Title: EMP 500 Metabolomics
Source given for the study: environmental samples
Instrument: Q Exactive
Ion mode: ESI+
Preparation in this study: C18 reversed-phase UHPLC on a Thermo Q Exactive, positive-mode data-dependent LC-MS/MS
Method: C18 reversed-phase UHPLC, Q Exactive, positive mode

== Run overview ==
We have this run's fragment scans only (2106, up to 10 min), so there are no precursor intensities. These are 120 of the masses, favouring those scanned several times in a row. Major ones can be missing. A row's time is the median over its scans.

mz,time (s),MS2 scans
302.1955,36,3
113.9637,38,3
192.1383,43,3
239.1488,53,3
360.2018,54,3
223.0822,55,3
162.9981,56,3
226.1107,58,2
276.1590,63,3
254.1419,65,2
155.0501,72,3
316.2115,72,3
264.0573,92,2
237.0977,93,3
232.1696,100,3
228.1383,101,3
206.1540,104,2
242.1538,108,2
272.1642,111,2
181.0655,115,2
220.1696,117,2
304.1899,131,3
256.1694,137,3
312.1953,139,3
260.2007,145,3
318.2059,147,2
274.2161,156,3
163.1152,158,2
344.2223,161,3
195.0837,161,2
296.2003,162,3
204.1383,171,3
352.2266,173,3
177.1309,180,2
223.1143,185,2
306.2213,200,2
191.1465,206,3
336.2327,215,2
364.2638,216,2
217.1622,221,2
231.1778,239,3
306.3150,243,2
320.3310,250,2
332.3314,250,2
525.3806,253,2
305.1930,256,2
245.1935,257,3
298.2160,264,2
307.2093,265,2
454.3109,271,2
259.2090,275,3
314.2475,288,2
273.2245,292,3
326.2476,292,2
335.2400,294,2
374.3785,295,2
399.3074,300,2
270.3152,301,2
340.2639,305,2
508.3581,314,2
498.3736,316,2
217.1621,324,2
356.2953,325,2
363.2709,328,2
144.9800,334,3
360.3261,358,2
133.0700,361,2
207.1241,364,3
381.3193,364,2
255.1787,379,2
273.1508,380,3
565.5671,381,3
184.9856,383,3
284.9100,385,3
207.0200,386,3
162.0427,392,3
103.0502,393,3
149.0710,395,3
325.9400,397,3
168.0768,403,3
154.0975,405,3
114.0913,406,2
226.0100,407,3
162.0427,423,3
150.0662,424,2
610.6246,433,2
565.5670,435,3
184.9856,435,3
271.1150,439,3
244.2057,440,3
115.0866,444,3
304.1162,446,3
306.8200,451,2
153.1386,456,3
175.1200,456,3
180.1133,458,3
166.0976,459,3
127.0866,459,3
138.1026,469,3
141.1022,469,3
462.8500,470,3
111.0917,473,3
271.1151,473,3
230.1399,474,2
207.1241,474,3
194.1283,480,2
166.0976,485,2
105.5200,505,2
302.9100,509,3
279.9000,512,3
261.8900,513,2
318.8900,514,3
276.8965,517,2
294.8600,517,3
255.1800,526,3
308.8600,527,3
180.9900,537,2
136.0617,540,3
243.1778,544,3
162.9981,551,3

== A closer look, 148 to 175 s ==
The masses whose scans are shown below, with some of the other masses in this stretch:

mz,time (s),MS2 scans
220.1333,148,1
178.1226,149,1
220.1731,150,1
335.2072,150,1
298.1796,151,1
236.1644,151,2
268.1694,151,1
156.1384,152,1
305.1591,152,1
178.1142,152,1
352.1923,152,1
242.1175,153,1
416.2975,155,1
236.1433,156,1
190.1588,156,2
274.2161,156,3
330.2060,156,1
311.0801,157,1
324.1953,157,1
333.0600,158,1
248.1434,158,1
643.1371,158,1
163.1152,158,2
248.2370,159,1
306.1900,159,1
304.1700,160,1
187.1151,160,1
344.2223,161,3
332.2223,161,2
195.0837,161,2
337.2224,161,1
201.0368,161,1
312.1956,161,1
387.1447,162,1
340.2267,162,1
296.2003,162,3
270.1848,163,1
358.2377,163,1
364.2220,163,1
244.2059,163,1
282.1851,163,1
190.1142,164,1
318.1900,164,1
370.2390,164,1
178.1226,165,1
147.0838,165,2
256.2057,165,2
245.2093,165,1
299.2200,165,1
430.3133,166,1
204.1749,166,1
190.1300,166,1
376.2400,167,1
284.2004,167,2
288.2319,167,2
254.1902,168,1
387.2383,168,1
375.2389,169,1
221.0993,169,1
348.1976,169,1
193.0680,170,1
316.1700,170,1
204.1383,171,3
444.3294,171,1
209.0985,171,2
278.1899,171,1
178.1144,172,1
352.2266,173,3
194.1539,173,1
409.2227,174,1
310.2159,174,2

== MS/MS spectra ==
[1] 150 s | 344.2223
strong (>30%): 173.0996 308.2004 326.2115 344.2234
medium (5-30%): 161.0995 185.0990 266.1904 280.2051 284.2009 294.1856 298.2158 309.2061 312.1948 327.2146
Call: Ion C21H30NO3+, likely [M+H]+ of C21H29NO3; structure open.
Peak assignments:
  344.2234 = precursor
  326.2115 = C21H28NO2+ loss of H2O
  312.1948 = C20H26NO2+ loss of CH4O
  308.2004 = C21H26NO+ loss of 2 H2O
  298.2158 = C20H28NO+ loss of CH2O2
  294.1856 = C20H24NO+
  284.2009 = C19H26NO+ loss of C2H4O2
  280.2051 = C20H26N+ loss of CH2O2 + H2O
  266.1904 = C19H24N+ loss of C2H6O3

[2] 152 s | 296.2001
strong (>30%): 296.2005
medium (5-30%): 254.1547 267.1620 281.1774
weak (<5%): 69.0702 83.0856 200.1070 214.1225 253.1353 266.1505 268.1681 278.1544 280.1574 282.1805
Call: The ion is C20H26NO+.
Peak assignments:
  296.2005 = precursor
  281.1774 = C19H23NO+•
  267.1620 = C18H21NO+•
  254.1547 = C17H20NO+ loss of C3H6
  214.1225 = C14H16NO+ loss of C6H10
  200.1070 = C13H14NO+ loss of C7H12
  83.0856 = C6H11+
  69.0702 = C5H9+

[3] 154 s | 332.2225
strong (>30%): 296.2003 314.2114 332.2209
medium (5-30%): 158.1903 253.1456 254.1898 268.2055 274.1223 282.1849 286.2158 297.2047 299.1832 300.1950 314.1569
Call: The ion is C20H30NO3+.
Peak assignments:
  332.2209 = precursor
  314.2114 = C20H28NO2+ loss of H2O
  300.1950 = C19H26NO2+ loss of CH4O
  296.2003 = C20H26NO+ loss of 2 H2O
  286.2158 = C19H28NO+ loss of CH2O2
  282.1849 = C19H24NO+
  268.2055 = C19H26N+ loss of CH2O2 + H2O
  254.1898 = C18H24N+ loss of C2H6O3
  158.1903 = C10H24N+

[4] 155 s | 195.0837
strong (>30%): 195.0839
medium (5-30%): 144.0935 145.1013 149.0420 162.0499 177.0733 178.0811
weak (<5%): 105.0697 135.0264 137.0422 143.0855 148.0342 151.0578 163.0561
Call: The ion is C11H15OS+.
Peak assignments:
  195.0839 = precursor
  178.0811 = C11H14S+•
  177.0733 = C11H13S+ loss of H2O
  162.0499 = C10H10S+•
  151.0578 = C9H11S+ loss of C2H4O
  149.0420 = C9H9S+ loss of C2H6O
  145.1013 = C11H13+ loss of H2OS
  144.0935 = C11H12+•
  143.0855 = C11H11+
  137.0422 = C8H9S+ loss of C3H6O
  135.0264 = C8H7S+ loss of C3H8O
  105.0697 = C8H9+ loss of C3H6OS

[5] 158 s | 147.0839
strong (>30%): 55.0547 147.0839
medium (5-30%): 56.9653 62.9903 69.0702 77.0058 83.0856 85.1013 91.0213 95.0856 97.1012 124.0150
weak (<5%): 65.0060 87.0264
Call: Ion C7H15OS+, likely [M+H]+ of C7H14OS; structure open.
Peak assignments:
  147.0839 = precursor
  97.1012 = C7H13+ loss of H2OS
  95.0856 = C7H11+
  91.0213 = C3H7OS+ loss of C4H8
  87.0264 = C4H7S+ loss of C3H8O
  85.1013 = C6H13+ loss of CH2OS
  83.0856 = C6H11+ loss of CH4OS
  77.0058 = C2H5OS+ loss of C5H10
  69.0702 = C5H9+ loss of C2H6OS
  65.0060 = CH5OS+ loss of C6H10
  62.9903 = CH3OS+ loss of C6H12
  55.0547 = C4H7+ loss of C3H8OS

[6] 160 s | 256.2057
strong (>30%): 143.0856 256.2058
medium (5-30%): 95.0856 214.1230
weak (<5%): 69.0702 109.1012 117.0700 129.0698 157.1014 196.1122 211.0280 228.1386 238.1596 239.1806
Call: The ion is C18H26N+.
Peak assignments:
  256.2058 = precursor
  239.1806 = C18H23+ loss of NH3
  157.1014 = C12H13+ loss of C6H13N
  143.0856 = C11H11+
  129.0698 = C10H9+
  117.0700 = C9H9+
  109.1012 = C8H13+
  95.0856 = C7H11+
  69.0702 = C5H9+

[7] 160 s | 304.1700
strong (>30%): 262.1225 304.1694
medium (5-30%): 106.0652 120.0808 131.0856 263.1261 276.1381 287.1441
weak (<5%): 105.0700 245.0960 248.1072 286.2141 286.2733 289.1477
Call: Tentative composition C21H22NO+.
Peak assignments:
  304.1694 = precursor
  287.1441 = C21H19O+ loss of NH3
  276.1381 = C19H18NO+ loss of C2H4
  262.1225 = C18H16NO+ loss of C3H6
  248.1072 = C17H14NO+ loss of C4H8
  245.0960 = C18H13O+ loss of C3H9N
  131.0856 = C10H11+
  120.0808 = C8H10N+
  106.0652 = C7H8N+
  105.0700 = C8H9+

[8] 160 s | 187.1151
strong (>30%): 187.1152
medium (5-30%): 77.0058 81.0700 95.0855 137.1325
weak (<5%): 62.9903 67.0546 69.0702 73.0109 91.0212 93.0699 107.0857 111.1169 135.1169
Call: The ion is C10H19OS+.
Peak assignments:
  187.1152 = precursor
  137.1325 = C10H17+ loss of H2OS
  135.1169 = C10H15+
  111.1169 = C8H15+ loss of C2H4OS
  107.0857 = C8H11+
  95.0855 = C7H11+ loss of C3H8OS
  93.0699 = C7H9+
  91.0212 = C3H7OS+ loss of C7H12
  81.0700 = C6H9+
  77.0058 = C2H5OS+
  73.0109 = C3H5S+
  69.0702 = C5H9+
  67.0546 = C5H7+
  62.9903 = CH3OS+

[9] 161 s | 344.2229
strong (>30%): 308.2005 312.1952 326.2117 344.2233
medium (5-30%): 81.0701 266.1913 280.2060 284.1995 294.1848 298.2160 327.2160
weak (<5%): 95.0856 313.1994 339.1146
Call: Ion C21H30NO3+, likely [M+H]+ of C21H29NO3; structure open.
Peak assignments:
  344.2233 = precursor
  326.2117 = C21H28NO2+ loss of H2O
  312.1952 = C20H26NO2+ loss of CH4O
  308.2005 = C21H26NO+ loss of 2 H2O
  298.2160 = C20H28NO+ loss of CH2O2
  294.1848 = C20H24NO+
  284.1995 = C19H26NO+ loss of C2H4O2
  280.2060 = C20H26N+ loss of CH2O2 + H2O
  266.1913 = C19H24N+ loss of C2H6O3
  95.0856 = C7H11+
  81.0701 = C6H9+

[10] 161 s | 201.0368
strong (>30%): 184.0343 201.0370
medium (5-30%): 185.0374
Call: The ion is C12H9OS+.
Peak assignments:
  201.0370 = precursor
  184.0343 = C12H8S+•

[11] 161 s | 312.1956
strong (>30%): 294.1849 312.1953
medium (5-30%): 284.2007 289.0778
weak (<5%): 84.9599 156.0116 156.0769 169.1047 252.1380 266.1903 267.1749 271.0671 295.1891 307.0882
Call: Tentative composition C20H26NO2+.
Peak assignments:
  312.1953 = precursor
  294.1849 = C20H24NO+ loss of H2O
  284.2007 = C19H26NO+ loss of CO
  267.1749 = C19H23O+ loss of CH3NO
  266.1903 = C19H24N+ loss of CH2O2
  252.1380 = C17H18NO+ loss of C3H8O

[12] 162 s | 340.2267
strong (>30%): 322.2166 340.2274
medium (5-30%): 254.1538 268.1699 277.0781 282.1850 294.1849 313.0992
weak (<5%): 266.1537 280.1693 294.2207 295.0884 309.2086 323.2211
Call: The ion is C22H30NO2+.
Peak assignments:
  340.2274 = precursor
  322.2166 = C22H28NO+ loss of H2O
  294.2207 = C21H28N+ loss of CH2O2
  294.1849 = C20H24NO+ loss of C2H6O
  282.1850 = C19H24NO+ loss of C3H6O
  280.1693 = C19H22NO+ loss of C3H8O
  268.1699 = C18H22NO+ loss of C4H8O
  266.1537 = C18H20NO+ loss of C4H10O
  254.1538 = C17H20NO+ loss of C5H10O

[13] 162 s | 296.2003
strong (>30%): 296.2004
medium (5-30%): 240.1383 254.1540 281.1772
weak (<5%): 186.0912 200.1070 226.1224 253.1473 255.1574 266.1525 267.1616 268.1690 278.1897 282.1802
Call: The ion is C20H26NO+.
Peak assignments:
  296.2004 = precursor
  281.1772 = C19H23NO+•
  278.1897 = C20H24N+ loss of H2O
  268.1690 = C18H22NO+ loss of C2H4
  267.1616 = C18H21NO+•
  254.1540 = C17H20NO+ loss of C3H6
  253.1473 = C17H19NO+•
  240.1383 = C16H18NO+ loss of C4H8
  226.1224 = C15H16NO+ loss of C5H10
  200.1070 = C13H14NO+ loss of C7H12
  186.0912 = C12H12NO+

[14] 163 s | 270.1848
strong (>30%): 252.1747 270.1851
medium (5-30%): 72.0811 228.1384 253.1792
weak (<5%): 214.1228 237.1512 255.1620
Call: The ion is C18H24NO+.
Peak assignments:
  270.1851 = precursor
  252.1747 = C18H22N+ loss of H2O
  228.1384 = C15H18NO+ loss of C3H6
  214.1228 = C14H16NO+ loss of C4H8
  72.0811 = C4H10N+

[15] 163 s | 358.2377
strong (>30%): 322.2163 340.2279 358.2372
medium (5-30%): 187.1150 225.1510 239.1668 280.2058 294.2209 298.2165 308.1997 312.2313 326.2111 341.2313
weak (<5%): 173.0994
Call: Ion C22H32NO3+, likely [M+H]+ of C22H31NO3; structure open.
Possible structures for C22H31NO3 [M+H]+ (probability):
  0.23 Epostane, CC1(O)CCC2C3CCC45OC4(C)C(O)=C(C#N)CC5(C)C3CCC21C
  0.77 other
Peak assignments:
  358.2372 = precursor
  340.2279 = C22H30NO2+ loss of H2O
  326.2111 = C21H28NO2+ loss of CH4O
  322.2163 = C22H28NO+ loss of 2 H2O
  312.2313 = C21H30NO+ loss of CH2O2
  308.1997 = C21H26NO+
  298.2165 = C20H28NO+ loss of C2H4O2
  294.2209 = C21H28N+ loss of CH2O2 + H2O
  280.2058 = C20H26N+ loss of C2H6O3

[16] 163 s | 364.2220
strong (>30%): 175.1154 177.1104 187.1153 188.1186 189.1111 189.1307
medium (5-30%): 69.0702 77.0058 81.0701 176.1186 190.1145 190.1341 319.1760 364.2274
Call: Tentative composition C19H30N3O4+. The call may need more than this one scan. Much of the strong signal is not assigned to this ion.

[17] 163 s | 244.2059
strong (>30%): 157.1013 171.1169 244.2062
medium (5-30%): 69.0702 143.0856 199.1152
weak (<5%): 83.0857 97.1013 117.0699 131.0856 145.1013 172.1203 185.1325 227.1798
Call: The ion is C17H26N+.
Peak assignments:
  244.2062 = precursor
  227.1798 = C17H23+ loss of NH3
  185.1325 = C14H17+ loss of C3H9N
  171.1169 = C13H15+ loss of C4H11N
  157.1013 = C12H13+ loss of C5H13N
  145.1013 = C11H13+ loss of C6H13N
  143.0856 = C11H11+
  131.0856 = C10H11+
  117.0699 = C9H9+
  97.1013 = C7H13+
  83.0857 = C6H11+
  69.0702 = C5H9+

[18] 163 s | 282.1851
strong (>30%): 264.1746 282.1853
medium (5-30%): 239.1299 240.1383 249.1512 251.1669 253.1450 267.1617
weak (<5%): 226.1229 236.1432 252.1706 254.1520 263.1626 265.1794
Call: The ion is C19H24NO+.
Peak assignments:
  282.1853 = precursor
  267.1617 = C18H21NO+•
  264.1746 = C19H22N+ loss of H2O
  253.1450 = C17H19NO+•
  251.1669 = C18H21N+•
  249.1512 = C18H19N+•
  240.1383 = C16H18NO+ loss of C3H6
  239.1299 = C16H17NO+•
  236.1432 = C17H18N+ loss of C2H6O
  226.1229 = C15H16NO+ loss of C4H8

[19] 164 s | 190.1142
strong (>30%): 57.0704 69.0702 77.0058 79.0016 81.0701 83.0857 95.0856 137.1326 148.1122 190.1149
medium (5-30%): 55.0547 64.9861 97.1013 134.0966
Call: No annotation.

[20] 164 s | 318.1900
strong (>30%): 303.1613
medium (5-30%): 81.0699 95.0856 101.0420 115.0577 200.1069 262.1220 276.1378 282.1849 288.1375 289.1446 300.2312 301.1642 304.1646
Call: Neutral losses: NH3 to 301.1642. Small ions: 95.0856 C7H11+, 81.0699 C6H9+.

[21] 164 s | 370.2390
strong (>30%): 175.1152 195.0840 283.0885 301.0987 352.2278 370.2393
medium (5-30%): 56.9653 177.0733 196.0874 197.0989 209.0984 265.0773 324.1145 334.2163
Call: Tentative composition C23H32NO3+. Much of the strong signal is not assigned to this ion.

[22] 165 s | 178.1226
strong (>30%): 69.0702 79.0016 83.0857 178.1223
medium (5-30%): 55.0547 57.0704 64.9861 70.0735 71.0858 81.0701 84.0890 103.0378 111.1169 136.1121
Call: The ion is C11H16NO+.
Peak assignments:
  178.1223 = precursor
  136.1121 = C9H14N+ loss of C2H2O
  111.1169 = C8H15+ loss of C3HNO
  83.0857 = C6H11+ loss of C5H5NO
  81.0701 = C6H9+ loss of C5H7NO
  71.0858 = C5H11+
  69.0702 = C5H9+
  57.0704 = C4H9+
  55.0547 = C4H7+

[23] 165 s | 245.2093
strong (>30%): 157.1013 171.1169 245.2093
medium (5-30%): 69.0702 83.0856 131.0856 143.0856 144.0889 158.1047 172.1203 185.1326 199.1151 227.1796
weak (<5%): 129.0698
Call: The ion is C17H26N+. The selected precursor is its M+1 isotope peak.

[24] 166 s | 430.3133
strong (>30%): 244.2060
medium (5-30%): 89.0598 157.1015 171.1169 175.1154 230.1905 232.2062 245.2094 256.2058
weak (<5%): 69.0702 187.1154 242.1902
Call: Formula candidates: C27H44NOS+ 0.10. Small ions: 171.1169 C13H15+, 157.1015 C12H13+, 89.0598 C4H9O2+.

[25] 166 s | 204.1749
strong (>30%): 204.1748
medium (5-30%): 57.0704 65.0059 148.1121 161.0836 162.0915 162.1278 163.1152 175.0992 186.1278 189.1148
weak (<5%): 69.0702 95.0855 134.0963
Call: Tentative composition C14H22N+.

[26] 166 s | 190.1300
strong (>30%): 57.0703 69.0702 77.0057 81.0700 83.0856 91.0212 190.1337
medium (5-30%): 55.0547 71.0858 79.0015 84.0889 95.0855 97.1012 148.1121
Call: Small ions: 97.1012 C7H13+, 95.0855 C7H11+, 83.0856 C6H11+, 81.0700 C6H9+, 71.0858 C5H11+, 69.0702 C5H9+, 57.0703 C4H9+, 55.0547 C4H7+.

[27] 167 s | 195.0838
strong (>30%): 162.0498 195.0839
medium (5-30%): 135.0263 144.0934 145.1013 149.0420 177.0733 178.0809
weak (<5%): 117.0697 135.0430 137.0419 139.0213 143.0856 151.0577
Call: The ion is C11H15OS+.
Peak assignments:
  195.0839 = precursor
  178.0809 = C11H14S+•
  177.0733 = C11H13S+ loss of H2O
  162.0498 = C10H10S+•
  151.0577 = C9H11S+ loss of C2H4O
  149.0420 = C9H9S+ loss of C2H6O
  145.1013 = C11H13+ loss of H2OS
  144.0934 = C11H12+•
  143.0856 = C11H11+
  139.0213 = C7H7OS+ loss of C4H8
  137.0419 = C8H9S+ loss of C3H6O
  135.0263 = C8H7S+ loss of C3H8O
  117.0697 = C9H9+ loss of C2H6OS

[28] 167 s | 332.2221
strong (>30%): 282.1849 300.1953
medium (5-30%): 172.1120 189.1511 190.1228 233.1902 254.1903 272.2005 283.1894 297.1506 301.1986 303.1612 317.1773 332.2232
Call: The ion is C20H30NO3+.
Peak assignments:
  332.2232 = precursor
  300.1953 = C19H26NO2+ loss of CH4O
  282.1849 = C19H24NO+
  272.2005 = C18H26NO+ loss of C2H4O2
  254.1903 = C18H24N+ loss of C2H6O3
  233.1902 = C16H25O+ loss of C4H5NO2
  190.1228 = C12H16NO+
  172.1120 = C12H14N+

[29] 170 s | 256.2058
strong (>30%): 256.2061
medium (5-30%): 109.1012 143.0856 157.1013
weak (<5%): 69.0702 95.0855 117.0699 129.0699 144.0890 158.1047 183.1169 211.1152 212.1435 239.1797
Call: The ion is C18H26N+.
Peak assignments:
  256.2061 = precursor
  239.1797 = C18H23+ loss of NH3
  212.1435 = C15H18N+ loss of C3H8
  183.1169 = C14H15+ loss of C4H11N
  157.1013 = C12H13+ loss of C6H13N
  143.0856 = C11H11+
  129.0699 = C10H9+
  117.0699 = C9H9+
  109.1012 = C8H13+
  95.0855 = C7H11+
  69.0702 = C5H9+

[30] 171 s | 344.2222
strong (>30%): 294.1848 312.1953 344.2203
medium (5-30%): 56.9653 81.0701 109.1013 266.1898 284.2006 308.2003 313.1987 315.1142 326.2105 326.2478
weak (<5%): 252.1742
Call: Ion C21H30NO3+, likely [M+H]+ of C21H29NO3; structure open.
Peak assignments:
  344.2203 = precursor
  326.2105 = C21H28NO2+ loss of H2O
  312.1953 = C20H26NO2+ loss of CH4O
  308.2003 = C21H26NO+ loss of 2 H2O
  294.1848 = C20H24NO+
  284.2006 = C19H26NO+ loss of C2H4O2
  266.1898 = C19H24N+ loss of C2H6O3
  252.1742 = C18H22N+ loss of C3H8O3
  109.1013 = C8H13+
  81.0701 = C6H9+

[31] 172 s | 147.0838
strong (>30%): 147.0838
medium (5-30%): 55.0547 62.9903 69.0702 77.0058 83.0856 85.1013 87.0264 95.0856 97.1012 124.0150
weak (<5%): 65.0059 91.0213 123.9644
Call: Ion C7H15OS+, likely [M+H]+ of C7H14OS; structure open.
Peak assignments:
  147.0838 = precursor
  97.1012 = C7H13+ loss of H2OS
  95.0856 = C7H11+
  91.0213 = C3H7OS+ loss of C4H8
  87.0264 = C4H7S+ loss of C3H8O
  85.1013 = C6H13+ loss of CH2OS
  83.0856 = C6H11+ loss of CH4OS
  77.0058 = C2H5OS+ loss of C5H10
  69.0702 = C5H9+ loss of C2H6OS
  65.0059 = CH5OS+ loss of C6H10
  62.9903 = CH3OS+ loss of C6H12
  55.0547 = C4H7+ loss of C3H8OS

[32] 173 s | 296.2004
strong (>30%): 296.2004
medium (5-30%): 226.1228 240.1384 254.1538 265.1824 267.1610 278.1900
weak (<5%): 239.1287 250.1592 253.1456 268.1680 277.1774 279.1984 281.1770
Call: The ion is C20H26NO+.
Peak assignments:
  296.2004 = precursor
  281.1770 = C19H23NO+•
  279.1984 = C20H25N+•
  278.1900 = C20H24N+ loss of H2O
  267.1610 = C18H21NO+•
  265.1824 = C19H23N+•
  254.1538 = C17H20NO+ loss of C3H6
  253.1456 = C17H19NO+•
  250.1592 = C18H20N+ loss of C2H6O
  240.1384 = C16H18NO+ loss of C4H8
  226.1228 = C15H16NO+ loss of C5H10

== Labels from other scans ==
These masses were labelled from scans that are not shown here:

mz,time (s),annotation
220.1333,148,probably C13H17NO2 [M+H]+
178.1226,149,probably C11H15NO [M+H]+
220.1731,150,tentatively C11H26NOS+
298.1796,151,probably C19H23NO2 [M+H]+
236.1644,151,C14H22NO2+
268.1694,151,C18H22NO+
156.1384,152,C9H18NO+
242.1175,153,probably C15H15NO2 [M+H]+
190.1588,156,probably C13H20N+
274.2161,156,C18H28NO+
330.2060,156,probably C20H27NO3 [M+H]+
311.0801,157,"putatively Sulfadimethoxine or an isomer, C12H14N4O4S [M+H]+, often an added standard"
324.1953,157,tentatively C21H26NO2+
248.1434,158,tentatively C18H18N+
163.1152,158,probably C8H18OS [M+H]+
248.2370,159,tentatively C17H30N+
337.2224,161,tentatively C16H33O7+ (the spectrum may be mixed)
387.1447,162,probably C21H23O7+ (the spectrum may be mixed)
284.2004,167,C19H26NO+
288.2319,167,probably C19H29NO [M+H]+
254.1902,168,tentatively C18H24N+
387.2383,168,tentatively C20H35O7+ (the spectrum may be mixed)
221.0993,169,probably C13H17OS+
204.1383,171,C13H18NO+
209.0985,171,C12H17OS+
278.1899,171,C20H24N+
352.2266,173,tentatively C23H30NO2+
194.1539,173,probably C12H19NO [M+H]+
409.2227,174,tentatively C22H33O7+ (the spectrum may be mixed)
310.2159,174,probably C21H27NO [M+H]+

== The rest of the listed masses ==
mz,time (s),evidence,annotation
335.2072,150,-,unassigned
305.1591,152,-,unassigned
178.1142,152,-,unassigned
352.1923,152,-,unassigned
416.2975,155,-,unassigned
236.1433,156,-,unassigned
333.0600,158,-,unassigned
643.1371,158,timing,"probably [2M+Na]+ of the molecule that gives 311.0801 (putatively Sulfadimethoxine or an isomer), often an added standard"
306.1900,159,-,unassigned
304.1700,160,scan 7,tentatively C21H22NO+
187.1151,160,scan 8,C10H19OS+
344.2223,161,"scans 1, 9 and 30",probably C21H29NO3 [M+H]+
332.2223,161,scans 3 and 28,C20H30NO3+
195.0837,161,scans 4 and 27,C11H15OS+
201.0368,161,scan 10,C12H9OS+
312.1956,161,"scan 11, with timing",probably [M+H-H2O]+ of the molecule that gives 330.2060 (C20H27NO3)
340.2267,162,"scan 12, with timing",probably [M+H-H2O]+ of the molecule that gives 358.2377 (C22H31NO3)
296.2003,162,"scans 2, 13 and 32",C20H26NO+
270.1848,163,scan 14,C18H24NO+
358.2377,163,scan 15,probably C22H31NO3 [M+H]+
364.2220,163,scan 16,tentatively C19H30N3O4+ (the spectrum may be mixed)
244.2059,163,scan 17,C17H26N+
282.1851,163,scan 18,C19H24NO+
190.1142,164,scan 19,unassigned
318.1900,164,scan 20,unassigned
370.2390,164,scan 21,tentatively C23H32NO3+ (the spectrum may be mixed)
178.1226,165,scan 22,C11H16NO+
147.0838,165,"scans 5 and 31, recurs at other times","probably C7H14OS [M+H]+ (perhaps background, or a peak's tail)"
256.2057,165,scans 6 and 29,C18H26N+
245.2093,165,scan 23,perhaps an isotope peak of C17H26N+
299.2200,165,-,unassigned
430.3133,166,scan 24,unassigned
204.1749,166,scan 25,tentatively C14H22N+
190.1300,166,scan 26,unassigned
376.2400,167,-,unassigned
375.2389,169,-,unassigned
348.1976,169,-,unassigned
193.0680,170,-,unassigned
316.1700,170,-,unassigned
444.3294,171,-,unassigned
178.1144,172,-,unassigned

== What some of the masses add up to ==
- At 156 s, 2 masses probably come from one molecule, C20H27NO3: 330.2060 [M+H]+ and 312.1956 [M+H-H2O]+.
- At 157 s, 2 masses probably come from one molecule, putatively Sulfadimethoxine or an isomer (C12H14N4O4S), often an added standard: 311.0801 [M+H]+ and 643.1371 [2M+Na]+.
- At 163 s, 2 masses probably come from one molecule, C22H31NO3: 358.2377 [M+H]+ and 340.2267 [M+H-H2O]+.